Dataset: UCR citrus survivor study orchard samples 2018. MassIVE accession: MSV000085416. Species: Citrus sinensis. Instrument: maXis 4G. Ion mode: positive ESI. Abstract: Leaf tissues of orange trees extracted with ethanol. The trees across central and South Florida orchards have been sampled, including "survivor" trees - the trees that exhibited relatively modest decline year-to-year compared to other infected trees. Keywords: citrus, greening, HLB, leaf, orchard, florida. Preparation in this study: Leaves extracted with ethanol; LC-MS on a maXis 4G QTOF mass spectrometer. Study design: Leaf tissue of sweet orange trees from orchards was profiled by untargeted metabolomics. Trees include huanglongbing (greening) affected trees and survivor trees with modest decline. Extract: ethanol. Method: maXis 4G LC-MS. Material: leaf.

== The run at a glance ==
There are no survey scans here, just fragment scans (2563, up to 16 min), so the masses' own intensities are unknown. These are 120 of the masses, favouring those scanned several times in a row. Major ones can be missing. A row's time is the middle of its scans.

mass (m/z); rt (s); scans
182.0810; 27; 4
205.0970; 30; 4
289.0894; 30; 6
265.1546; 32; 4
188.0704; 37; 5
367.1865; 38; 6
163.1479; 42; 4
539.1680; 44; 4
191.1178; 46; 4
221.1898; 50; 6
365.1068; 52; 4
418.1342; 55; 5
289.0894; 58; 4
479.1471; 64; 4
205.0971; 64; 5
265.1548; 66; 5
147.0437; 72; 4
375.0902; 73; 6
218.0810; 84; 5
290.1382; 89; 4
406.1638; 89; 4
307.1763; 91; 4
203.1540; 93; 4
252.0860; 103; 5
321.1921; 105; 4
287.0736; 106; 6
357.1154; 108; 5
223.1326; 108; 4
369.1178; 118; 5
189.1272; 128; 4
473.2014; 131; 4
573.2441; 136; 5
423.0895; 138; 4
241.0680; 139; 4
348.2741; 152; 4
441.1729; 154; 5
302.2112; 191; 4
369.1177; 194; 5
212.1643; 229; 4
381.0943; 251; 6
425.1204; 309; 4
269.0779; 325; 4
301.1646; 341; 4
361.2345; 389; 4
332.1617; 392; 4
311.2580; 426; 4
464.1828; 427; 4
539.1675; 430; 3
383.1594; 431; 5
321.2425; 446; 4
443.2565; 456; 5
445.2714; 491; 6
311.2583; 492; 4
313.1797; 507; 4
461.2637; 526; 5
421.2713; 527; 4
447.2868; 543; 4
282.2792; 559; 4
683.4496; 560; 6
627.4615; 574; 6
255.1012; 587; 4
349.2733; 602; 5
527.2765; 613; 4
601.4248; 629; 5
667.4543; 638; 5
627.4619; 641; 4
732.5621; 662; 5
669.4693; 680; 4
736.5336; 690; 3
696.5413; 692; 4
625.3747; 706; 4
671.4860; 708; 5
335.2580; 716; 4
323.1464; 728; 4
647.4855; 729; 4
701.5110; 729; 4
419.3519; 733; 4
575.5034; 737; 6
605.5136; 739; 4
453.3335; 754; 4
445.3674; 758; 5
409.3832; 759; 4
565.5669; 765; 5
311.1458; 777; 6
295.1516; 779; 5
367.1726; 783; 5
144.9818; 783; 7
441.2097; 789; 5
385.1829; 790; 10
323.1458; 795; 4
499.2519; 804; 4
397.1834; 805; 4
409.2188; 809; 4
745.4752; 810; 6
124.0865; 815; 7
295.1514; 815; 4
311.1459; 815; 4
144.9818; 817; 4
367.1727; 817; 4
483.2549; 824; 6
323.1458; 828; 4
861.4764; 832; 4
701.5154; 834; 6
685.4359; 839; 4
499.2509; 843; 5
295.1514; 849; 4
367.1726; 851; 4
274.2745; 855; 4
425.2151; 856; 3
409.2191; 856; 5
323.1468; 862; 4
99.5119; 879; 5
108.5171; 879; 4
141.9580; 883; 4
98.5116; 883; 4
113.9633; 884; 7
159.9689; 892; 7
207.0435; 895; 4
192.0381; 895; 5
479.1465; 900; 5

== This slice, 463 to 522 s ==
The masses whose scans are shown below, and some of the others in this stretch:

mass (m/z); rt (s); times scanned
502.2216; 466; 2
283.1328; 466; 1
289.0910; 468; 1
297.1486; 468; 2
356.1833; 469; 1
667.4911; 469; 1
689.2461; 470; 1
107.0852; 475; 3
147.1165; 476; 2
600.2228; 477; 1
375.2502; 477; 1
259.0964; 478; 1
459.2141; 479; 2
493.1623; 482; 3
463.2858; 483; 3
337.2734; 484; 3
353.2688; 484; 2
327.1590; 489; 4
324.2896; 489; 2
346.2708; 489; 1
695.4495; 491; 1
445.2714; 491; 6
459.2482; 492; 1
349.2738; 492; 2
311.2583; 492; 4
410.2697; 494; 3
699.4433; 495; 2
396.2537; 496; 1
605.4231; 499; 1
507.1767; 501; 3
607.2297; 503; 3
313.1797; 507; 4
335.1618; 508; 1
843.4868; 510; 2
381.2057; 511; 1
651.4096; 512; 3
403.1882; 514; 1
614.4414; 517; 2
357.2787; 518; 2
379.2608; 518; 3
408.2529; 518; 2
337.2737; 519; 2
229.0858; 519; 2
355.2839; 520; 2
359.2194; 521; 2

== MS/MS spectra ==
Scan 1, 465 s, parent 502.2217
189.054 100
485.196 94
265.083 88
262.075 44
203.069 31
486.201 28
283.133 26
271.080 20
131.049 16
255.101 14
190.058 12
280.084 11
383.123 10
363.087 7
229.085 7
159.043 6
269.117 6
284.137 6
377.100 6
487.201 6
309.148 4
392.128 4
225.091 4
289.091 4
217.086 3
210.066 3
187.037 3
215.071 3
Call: Ion C30H32NO6+, likely [M+NH4]+ of C30H28O6; structure open. Confidence 0.99. Likely class: Coumarins and derivatives.
Peaks: 131.049: C9H7O+; 159.043: C10H7O2+; 189.054: C11H9O3+; 203.069: C12H11O3+; 229.085: C14H13O3+; 255.101: C16H15O3+; 269.117: C17H17O3+; 283.133: C18H19O3+; 309.148: C20H21O3+ loss of C10H11NO3; 377.100: C22H17O6+ loss of C8H15N; 485.196: C30H29O6+ loss of NH3

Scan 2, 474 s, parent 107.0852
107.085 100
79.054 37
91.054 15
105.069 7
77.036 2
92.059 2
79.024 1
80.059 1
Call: Ion formula C8H11+; adduct and structure open. Confidence 1.00.
Peaks: 79.054: C6H7+ loss of C2H4; 91.054: C7H7+ loss of CH4; 107.085: C8H11+ (precursor)

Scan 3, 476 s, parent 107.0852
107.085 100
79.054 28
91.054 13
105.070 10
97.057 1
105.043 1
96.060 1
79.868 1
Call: Ion formula C8H11+; adduct and structure open. Confidence 1.00.
Peaks: 79.054: C6H7+ loss of C2H4; 91.054: C7H7+ loss of CH4; 107.085: C8H11+ (precursor)

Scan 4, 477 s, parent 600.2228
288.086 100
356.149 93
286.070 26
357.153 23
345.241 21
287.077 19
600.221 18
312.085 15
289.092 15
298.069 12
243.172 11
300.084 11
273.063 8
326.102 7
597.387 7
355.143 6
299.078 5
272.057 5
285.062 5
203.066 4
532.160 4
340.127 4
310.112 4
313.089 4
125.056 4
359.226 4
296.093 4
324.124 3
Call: Ion C34H34NO9+, likely [M+H]+ of C34H33NO9; structure open. Confidence 0.91.
Peaks: 286.070: C15H12NO5+; 287.077: C15H13NO5+•; 288.086: C15H14NO5+; 298.069: C16H12NO5+; 300.084: C16H14NO5+; 312.085: C17H14NO5+; 326.102: C18H16NO5+; 356.149: C20H22NO5+; 532.160: C29H26NO9+ loss of C5H8; 600.221: C34H34NO9+ (precursor)

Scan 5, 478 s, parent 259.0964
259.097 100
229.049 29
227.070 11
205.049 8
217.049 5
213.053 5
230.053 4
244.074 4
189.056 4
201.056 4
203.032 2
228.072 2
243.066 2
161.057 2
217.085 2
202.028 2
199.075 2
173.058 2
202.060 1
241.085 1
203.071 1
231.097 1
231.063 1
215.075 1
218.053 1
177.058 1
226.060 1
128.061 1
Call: Ion C15H15O4+, likely [M+H]+ of C15H14O4; structure open. Confidence 0.91.
Peaks: 199.075: C13H11O2+ loss of C2H4O2; 205.049: C11H9O4+ loss of C4H6; 213.053: C13H9O3+ loss of C2H6O; 217.049: C12H9O4+ loss of C3H6; 217.085: C13H13O3+ loss of C2H2O; 227.070: C14H11O3+ loss of CH4O; 229.049: C13H9O4+ loss of C2H6; 241.085: C15H13O3+ loss of H2O; 259.097: C15H15O4+ (precursor)
Structure candidates for C15H14O4 [M+H]+, most likely first: 0.24 Xanthoxyletin, COc1c2c(cc3oc(=O)ccc13)OC(C)(C)C=C2; 0.07 5-Methoxyseselin, COc1cc2c(c3oc(=O)ccc13)C=CC(C)(C)O2; 0.69 something else

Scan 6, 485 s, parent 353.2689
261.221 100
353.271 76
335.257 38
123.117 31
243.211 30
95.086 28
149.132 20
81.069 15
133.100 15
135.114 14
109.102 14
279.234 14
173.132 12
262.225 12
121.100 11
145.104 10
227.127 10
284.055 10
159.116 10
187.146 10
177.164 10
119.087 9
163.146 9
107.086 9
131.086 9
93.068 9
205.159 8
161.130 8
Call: [M+H]+ of MG 18:3, C21H36O4; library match, given at the level the spectrum supports.
Peaks: 81.069: C6H9+; 95.086: C7H11+; 121.100: C9H13+; 123.117: C9H15+; 133.100: C10H13+; 149.132: C11H17+; 159.116: C12H15+; 173.132: C13H17+; 177.164: C13H21+ loss of C8H16O4; 205.159: C14H21O+ loss of C7H16O3; 227.127: C12H19O4+ loss of C9H18; 243.211: C18H27+; 261.221: C18H29O+ loss of C3H8O3; 335.257: C21H35O3+ loss of H2O; 353.271: C21H37O4+ (precursor)

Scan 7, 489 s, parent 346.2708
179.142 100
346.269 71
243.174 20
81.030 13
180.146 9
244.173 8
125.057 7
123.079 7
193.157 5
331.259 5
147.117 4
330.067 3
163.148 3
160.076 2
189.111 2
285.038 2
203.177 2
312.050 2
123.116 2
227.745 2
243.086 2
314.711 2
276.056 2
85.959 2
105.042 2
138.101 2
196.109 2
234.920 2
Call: Ion formula C20H37NNaO2+; adduct and structure open. This ion alone may not settle the call. Confidence 0.93.
Peaks: 81.030: C3H6NaO+; 125.057: C5H10NaO2+; 179.142: C12H19O+ loss of C8H18NNaO; 193.157: C13H21O+ loss of C7H16NNaO; 346.269: C20H37NNaO2+ (precursor)

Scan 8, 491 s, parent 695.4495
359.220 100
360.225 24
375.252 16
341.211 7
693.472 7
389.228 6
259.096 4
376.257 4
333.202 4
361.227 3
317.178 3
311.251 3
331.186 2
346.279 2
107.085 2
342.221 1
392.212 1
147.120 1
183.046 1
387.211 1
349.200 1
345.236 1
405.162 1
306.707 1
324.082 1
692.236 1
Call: Tentative composition C40H64NaO8+. Confidence 0.81.
Peaks: 259.096: C15H15O4+; 341.211: C22H29O3+; 359.220: C22H31O4+; 375.252: C23H35O4+; 389.228: C21H34NaO5+

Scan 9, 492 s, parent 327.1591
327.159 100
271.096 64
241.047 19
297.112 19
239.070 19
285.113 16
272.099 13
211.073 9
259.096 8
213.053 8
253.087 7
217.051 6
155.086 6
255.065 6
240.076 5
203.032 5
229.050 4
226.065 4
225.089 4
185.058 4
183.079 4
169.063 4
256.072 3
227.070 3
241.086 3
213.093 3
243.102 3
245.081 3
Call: Ion C20H23O4+, likely [M+H]+ of C20H22O4; structure open. Confidence 0.98.
Peaks: 169.063: C12H9O+ loss of C8H14O3; 183.079: C13H11O+ loss of C7H12O3; 203.032: C11H7O4+ loss of C9H16; 213.053: C13H9O3+ loss of C7H14O; 227.070: C14H11O3+ loss of C6H12O; 229.050: C13H9O4+ loss of C7H14; 239.070: C15H11O3+ loss of C5H12O; 245.081: C14H13O4+ loss of C6H10; 255.065: C15H11O4+ loss of C5H12; 259.096: C15H15O4+ loss of C5H8; 271.096: C16H15O4+ loss of C4H8; 297.112: C18H17O4+ loss of C2H6; 327.159: C20H23O4+ (precursor)
Structure candidates for C20H22O4 [M+H]+, most likely first: 0.29 Dentatin, C=CC(C)(C)c1c2c(c(OC)c3ccc(=O)oc13)C=CC(C)(C)O2; 0.17 C=CC(C)(C)c1c(OC)c2c(c3ccc(=O)oc13)OC(C)(C)C=C2; 0.54 something else

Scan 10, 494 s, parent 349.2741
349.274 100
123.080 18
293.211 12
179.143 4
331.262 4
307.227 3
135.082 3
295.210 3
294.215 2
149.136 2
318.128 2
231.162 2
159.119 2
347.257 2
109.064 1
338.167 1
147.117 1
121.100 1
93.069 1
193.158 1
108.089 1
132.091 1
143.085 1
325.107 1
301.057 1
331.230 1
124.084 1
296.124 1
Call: Ion formula C22H37O3+; adduct and structure open. Confidence 0.97.
Peaks: 93.069: C7H9+; 109.064: C7H9O+; 123.080: C8H11O+; 143.085: C11H11+; 147.117: C11H15+; 179.143: C12H19O+ loss of C10H18O2; 193.158: C13H21O+ loss of C9H16O2; 293.211: C18H29O3+ loss of C4H8; 307.227: C19H31O3+ loss of C3H6; 331.262: C22H35O2+ loss of H2O; 349.274: C22H37O3+ (precursor)
Structure candidates for C22H36O3 [M+H]+, most likely first: 0.14 12,15-Epoxy-13,14-dimethyleicosa-10,12,14-trienoic acid, CCCCCc1oc(C=CCCCCCCCCC(=O)O)c(C)c1C; 0.11 CCCC=Cc1oc(CCCCCCCCCCC(=O)O)c(C)c1C; 0.03 CCCCCC(O)C=CC1CC2CC(C2)C1CC=CCCCC(=O)O; 0.72 something else

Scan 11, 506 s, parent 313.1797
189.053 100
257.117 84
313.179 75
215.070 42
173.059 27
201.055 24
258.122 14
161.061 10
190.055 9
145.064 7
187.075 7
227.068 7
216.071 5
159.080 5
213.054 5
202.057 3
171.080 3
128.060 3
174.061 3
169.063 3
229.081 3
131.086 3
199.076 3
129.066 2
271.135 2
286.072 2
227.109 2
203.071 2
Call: Ion C20H25O3+, likely [M+H]+ of C20H24O3; structure open. Confidence 0.96.
Peaks: 145.064: C10H9O+ loss of C10H16O2; 159.080: C11H11O+ loss of C9H14O2; 173.059: C11H9O2+ loss of C9H16O; 187.075: C12H11O2+ loss of C8H14O; 189.053: C11H9O3+ loss of C9H16; 213.054: C13H9O3+ loss of C7H16; 215.070: C13H11O3+ loss of C7H14; 227.068: C14H11O3+ loss of C6H14; 257.117: C16H17O3+ loss of C4H8; 313.179: C20H25O3+ (precursor)

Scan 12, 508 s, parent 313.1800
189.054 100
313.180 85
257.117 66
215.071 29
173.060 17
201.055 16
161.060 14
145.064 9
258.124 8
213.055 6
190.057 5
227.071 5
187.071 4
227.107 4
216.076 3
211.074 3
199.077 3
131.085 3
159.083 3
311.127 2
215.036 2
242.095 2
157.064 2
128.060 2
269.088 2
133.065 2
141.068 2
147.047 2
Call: Ion C20H25O3+, likely [M+H]+ of C20H24O3; structure open. Confidence 0.95.
Peaks: 145.064: C10H9O+ loss of C10H16O2; 173.060: C11H9O2+ loss of C9H16O; 189.054: C11H9O3+ loss of C9H16; 257.117: C16H17O3+ loss of C4H8

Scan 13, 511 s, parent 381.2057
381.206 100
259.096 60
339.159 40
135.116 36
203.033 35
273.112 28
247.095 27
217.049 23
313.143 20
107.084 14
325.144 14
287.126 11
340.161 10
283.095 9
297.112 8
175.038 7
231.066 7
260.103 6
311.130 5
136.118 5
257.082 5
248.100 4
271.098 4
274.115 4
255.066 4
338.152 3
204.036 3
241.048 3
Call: Tentative composition C24H29O4+. Confidence 0.76.
Peaks: 107.084: C8H11+; 135.116: C10H15+; 175.038: C10H7O3+; 203.033: C11H7O4+ loss of C13H22; 217.049: C12H9O4+ loss of C12H20; 241.048: C14H9O4+ loss of C10H20; 247.095: C14H15O4+ loss of C10H14; 259.096: C15H15O4+ loss of C9H14; 273.112: C16H17O4+ loss of C8H12; 283.095: C17H15O4+ loss of C7H14; 287.126: C17H19O4+ loss of C7H10; 297.112: C18H17O4+ loss of C6H12; 313.143: C19H21O4+ loss of C5H8; 339.159: C21H23O4+ loss of C3H6; 381.206: C24H29O4+ (precursor)

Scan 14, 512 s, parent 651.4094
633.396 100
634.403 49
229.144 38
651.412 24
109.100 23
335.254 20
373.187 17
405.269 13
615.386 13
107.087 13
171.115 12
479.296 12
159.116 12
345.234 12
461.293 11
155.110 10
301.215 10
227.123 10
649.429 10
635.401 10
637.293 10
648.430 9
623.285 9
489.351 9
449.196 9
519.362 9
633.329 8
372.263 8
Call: Ion formula C36H59O10+; adduct and structure open. Confidence 0.94.
Peaks: 109.100: C8H13+; 159.116: C12H15+; 171.115: C13H15+; 229.144: C12H21O4+; 301.215: C20H29O2+; 615.386: C36H55O8+ loss of 2 H2O; 633.396: C36H57O9+ loss of H2O; 634.403: C36H58O9+•; 651.412: C36H59O10+ (precursor)

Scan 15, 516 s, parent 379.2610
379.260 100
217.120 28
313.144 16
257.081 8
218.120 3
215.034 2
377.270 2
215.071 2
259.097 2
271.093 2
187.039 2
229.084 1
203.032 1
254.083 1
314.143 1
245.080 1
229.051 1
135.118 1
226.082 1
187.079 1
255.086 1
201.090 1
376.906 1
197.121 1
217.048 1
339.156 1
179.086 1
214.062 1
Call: Ion formula C24H36NaO2+; adduct and structure open. This ion alone may not settle the call. Confidence 0.98.
Peaks: 217.120: C14H17O2+ loss of C10H19Na; 379.260: C24H36NaO2+ (precursor)

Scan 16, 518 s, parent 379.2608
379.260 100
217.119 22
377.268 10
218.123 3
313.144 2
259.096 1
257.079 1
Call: Ion formula C24H36NaO2+; adduct and structure open. This ion alone may not settle the call. Confidence 0.98.
Peaks: 217.119: C12H18NaO2+ loss of C12H18; 379.260: C24H36NaO2+ (precursor)

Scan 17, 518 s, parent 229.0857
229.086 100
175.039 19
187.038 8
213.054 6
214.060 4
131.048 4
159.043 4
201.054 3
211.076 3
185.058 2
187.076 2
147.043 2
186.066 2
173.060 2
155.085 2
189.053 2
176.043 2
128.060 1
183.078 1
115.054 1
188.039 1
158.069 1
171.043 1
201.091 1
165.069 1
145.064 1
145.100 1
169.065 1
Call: Ion formula C14H13O3+; adduct and structure open. Confidence 1.00.
Peaks: 115.054: C9H7+ loss of C5H6O3; 131.048: C9H7O+ loss of C5H6O2; 145.064: C10H9O+ loss of C4H4O2; 145.100: C11H13+ loss of C3O3; 147.043: C9H7O2+ loss of C5H6O; 155.085: C12H11+ loss of C2H2O3; 159.043: C10H7O2+ loss of C4H6O; 165.069: C13H9+ loss of CH2O2 + H2O; 171.043: C11H7O2+ loss of C3H6O; 173.060: C11H9O2+ loss of C3H4O; 175.039: C10H7O3+ loss of C4H6; 186.066: C12H10O2+•; 187.038: C11H7O3+ loss of C3H6; 189.053: C11H9O3+ loss of C3H4; 201.054: C12H9O3+ loss of C2H4; 201.091: C13H13O2+ loss of CO; 213.054: C13H9O3+ loss of CH4; 229.086: C14H13O3+ (precursor)

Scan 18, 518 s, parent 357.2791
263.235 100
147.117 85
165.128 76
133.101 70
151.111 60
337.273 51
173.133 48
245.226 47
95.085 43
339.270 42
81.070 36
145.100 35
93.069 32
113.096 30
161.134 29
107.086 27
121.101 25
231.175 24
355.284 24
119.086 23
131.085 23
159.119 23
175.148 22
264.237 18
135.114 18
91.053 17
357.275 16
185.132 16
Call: Ion formula C24H37O2+; adduct and structure open. Confidence 1.00.
Peaks: 81.070: C6H9+; 91.053: C7H7+; 93.069: C7H9+; 95.085: C7H11+; 107.086: C8H11+; 113.096: C7H13O+; 119.086: C9H11+; 121.101: C9H13+; 131.085: C10H11+; 133.101: C10H13+; 145.100: C11H13+; 147.117: C11H15+; 151.111: C10H15O+; 173.133: C13H17+ loss of C11H20O2; 175.148: C13H19+ loss of C11H18O2; 185.132: C14H17+ loss of C10H20O2; 245.226: C18H29+ loss of C6H8O2; 263.235: C18H31O+ loss of C6H6O; 357.275: C24H37O2+ (precursor)

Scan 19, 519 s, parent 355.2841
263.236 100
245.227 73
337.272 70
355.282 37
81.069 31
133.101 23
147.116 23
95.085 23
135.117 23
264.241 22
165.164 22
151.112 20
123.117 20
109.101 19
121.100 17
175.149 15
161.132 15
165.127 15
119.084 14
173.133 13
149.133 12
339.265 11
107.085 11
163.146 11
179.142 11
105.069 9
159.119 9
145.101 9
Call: Ion C21H39O4+, likely [M+H]+ of C21H38O4; structure open. Confidence 0.95.
Peaks: 81.069: C6H9+; 95.085: C7H11+; 105.069: C8H9+; 107.085: C8H11+; 109.101: C8H13+; 121.100: C9H13+; 123.117: C9H15+; 133.101: C10H13+; 145.101: C11H13+; 147.116: C11H15+; 149.133: C11H17+; 151.112: C10H15O+; 161.132: C12H17+; 165.127: C11H17O+ loss of C10H22O3; 173.133: C13H17+; 179.142: C12H19O+ loss of C9H20O3; 263.236: C18H31O+ loss of C3H8O3; 337.272: C21H37O3+ loss of H2O; 355.282: C21H39O4+ (precursor)

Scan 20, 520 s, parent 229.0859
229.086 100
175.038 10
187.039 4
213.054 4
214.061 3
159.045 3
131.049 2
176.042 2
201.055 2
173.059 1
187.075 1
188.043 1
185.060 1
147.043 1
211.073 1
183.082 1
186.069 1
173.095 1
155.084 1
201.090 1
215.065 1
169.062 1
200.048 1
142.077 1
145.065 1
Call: Ion formula C14H13O3+; adduct and structure open. Confidence 1.00.
Peaks: 131.049: C9H7O+ loss of C5H6O2; 145.065: C10H9O+ loss of C4H4O2; 147.043: C9H7O2+ loss of C5H6O; 155.084: C12H11+ loss of C2H2O3; 173.059: C11H9O2+ loss of C3H4O; 173.095: C12H13O+ loss of C2O2; 175.038: C10H7O3+ loss of C4H6; 185.060: C12H9O2+ loss of C2H4O; 187.039: C11H7O3+ loss of C3H6; 187.075: C12H11O2+ loss of C2H2O; 201.055: C12H9O3+ loss of C2H4; 201.090: C13H13O2+ loss of CO; 213.054: C13H9O3+ loss of CH4; 214.061: C13H10O3+•; 229.086: C14H13O3+ (precursor)

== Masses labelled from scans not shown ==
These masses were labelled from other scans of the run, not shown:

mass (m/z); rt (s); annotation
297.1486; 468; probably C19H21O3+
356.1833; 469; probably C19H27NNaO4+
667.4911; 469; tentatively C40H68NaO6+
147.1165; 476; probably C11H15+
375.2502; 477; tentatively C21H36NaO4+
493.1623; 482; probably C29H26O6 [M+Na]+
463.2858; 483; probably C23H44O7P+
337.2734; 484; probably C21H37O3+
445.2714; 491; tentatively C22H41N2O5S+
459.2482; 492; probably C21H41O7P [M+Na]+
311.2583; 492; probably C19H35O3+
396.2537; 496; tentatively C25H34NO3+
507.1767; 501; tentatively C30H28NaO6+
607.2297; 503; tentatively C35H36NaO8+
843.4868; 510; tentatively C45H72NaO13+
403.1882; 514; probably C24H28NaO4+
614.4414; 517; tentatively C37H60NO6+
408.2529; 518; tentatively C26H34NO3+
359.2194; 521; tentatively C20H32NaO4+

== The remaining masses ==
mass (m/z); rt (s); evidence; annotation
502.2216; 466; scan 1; probably C30H28O6 [M+NH4]+
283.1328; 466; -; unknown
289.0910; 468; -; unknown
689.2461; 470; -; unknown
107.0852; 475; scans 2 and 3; C8H11+
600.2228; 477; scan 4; probably C34H33NO9 [M+H]+
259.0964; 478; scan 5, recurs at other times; probably C15H14O4 [M+H]+ (perhaps background, or a peak's tail)
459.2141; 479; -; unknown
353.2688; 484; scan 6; putatively MG 18:3, C21H36O4 [M+H]+
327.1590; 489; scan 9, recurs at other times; probably C20H22O4 [M+H]+ (perhaps background, or a peak's tail)
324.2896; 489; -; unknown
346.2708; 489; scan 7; probably C20H37NNaO2+
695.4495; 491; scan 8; tentatively C40H64NaO8+
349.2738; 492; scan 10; C22H37O3+
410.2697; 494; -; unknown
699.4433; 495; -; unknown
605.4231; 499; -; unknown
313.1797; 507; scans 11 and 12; probably C20H24O3 [M+H]+
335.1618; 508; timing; probably [M+Na]+ of the molecule that gives 313.1797 (C20H24O3)
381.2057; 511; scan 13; tentatively C24H29O4+
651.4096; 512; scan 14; C36H59O10+
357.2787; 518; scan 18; C24H37O2+
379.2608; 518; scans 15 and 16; probably C24H36NaO2+
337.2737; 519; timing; probably [M+H-H2O]+ of the molecule that gives 355.2839 (C21H38O4)
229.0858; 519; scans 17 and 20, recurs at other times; C14H13O3+ (perhaps background, or a peak's tail)
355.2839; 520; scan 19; probably C21H38O4 [M+H]+

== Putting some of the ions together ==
- At 507 s, 2 masses probably come from one molecule, C20H24O3: 313.1797 [M+H]+ and 335.1618 [M+Na]+.
- At 520 s, 2 masses probably come from one molecule, C21H38O4: 355.2839 [M+H]+ and 337.2737 [M+H-H2O]+.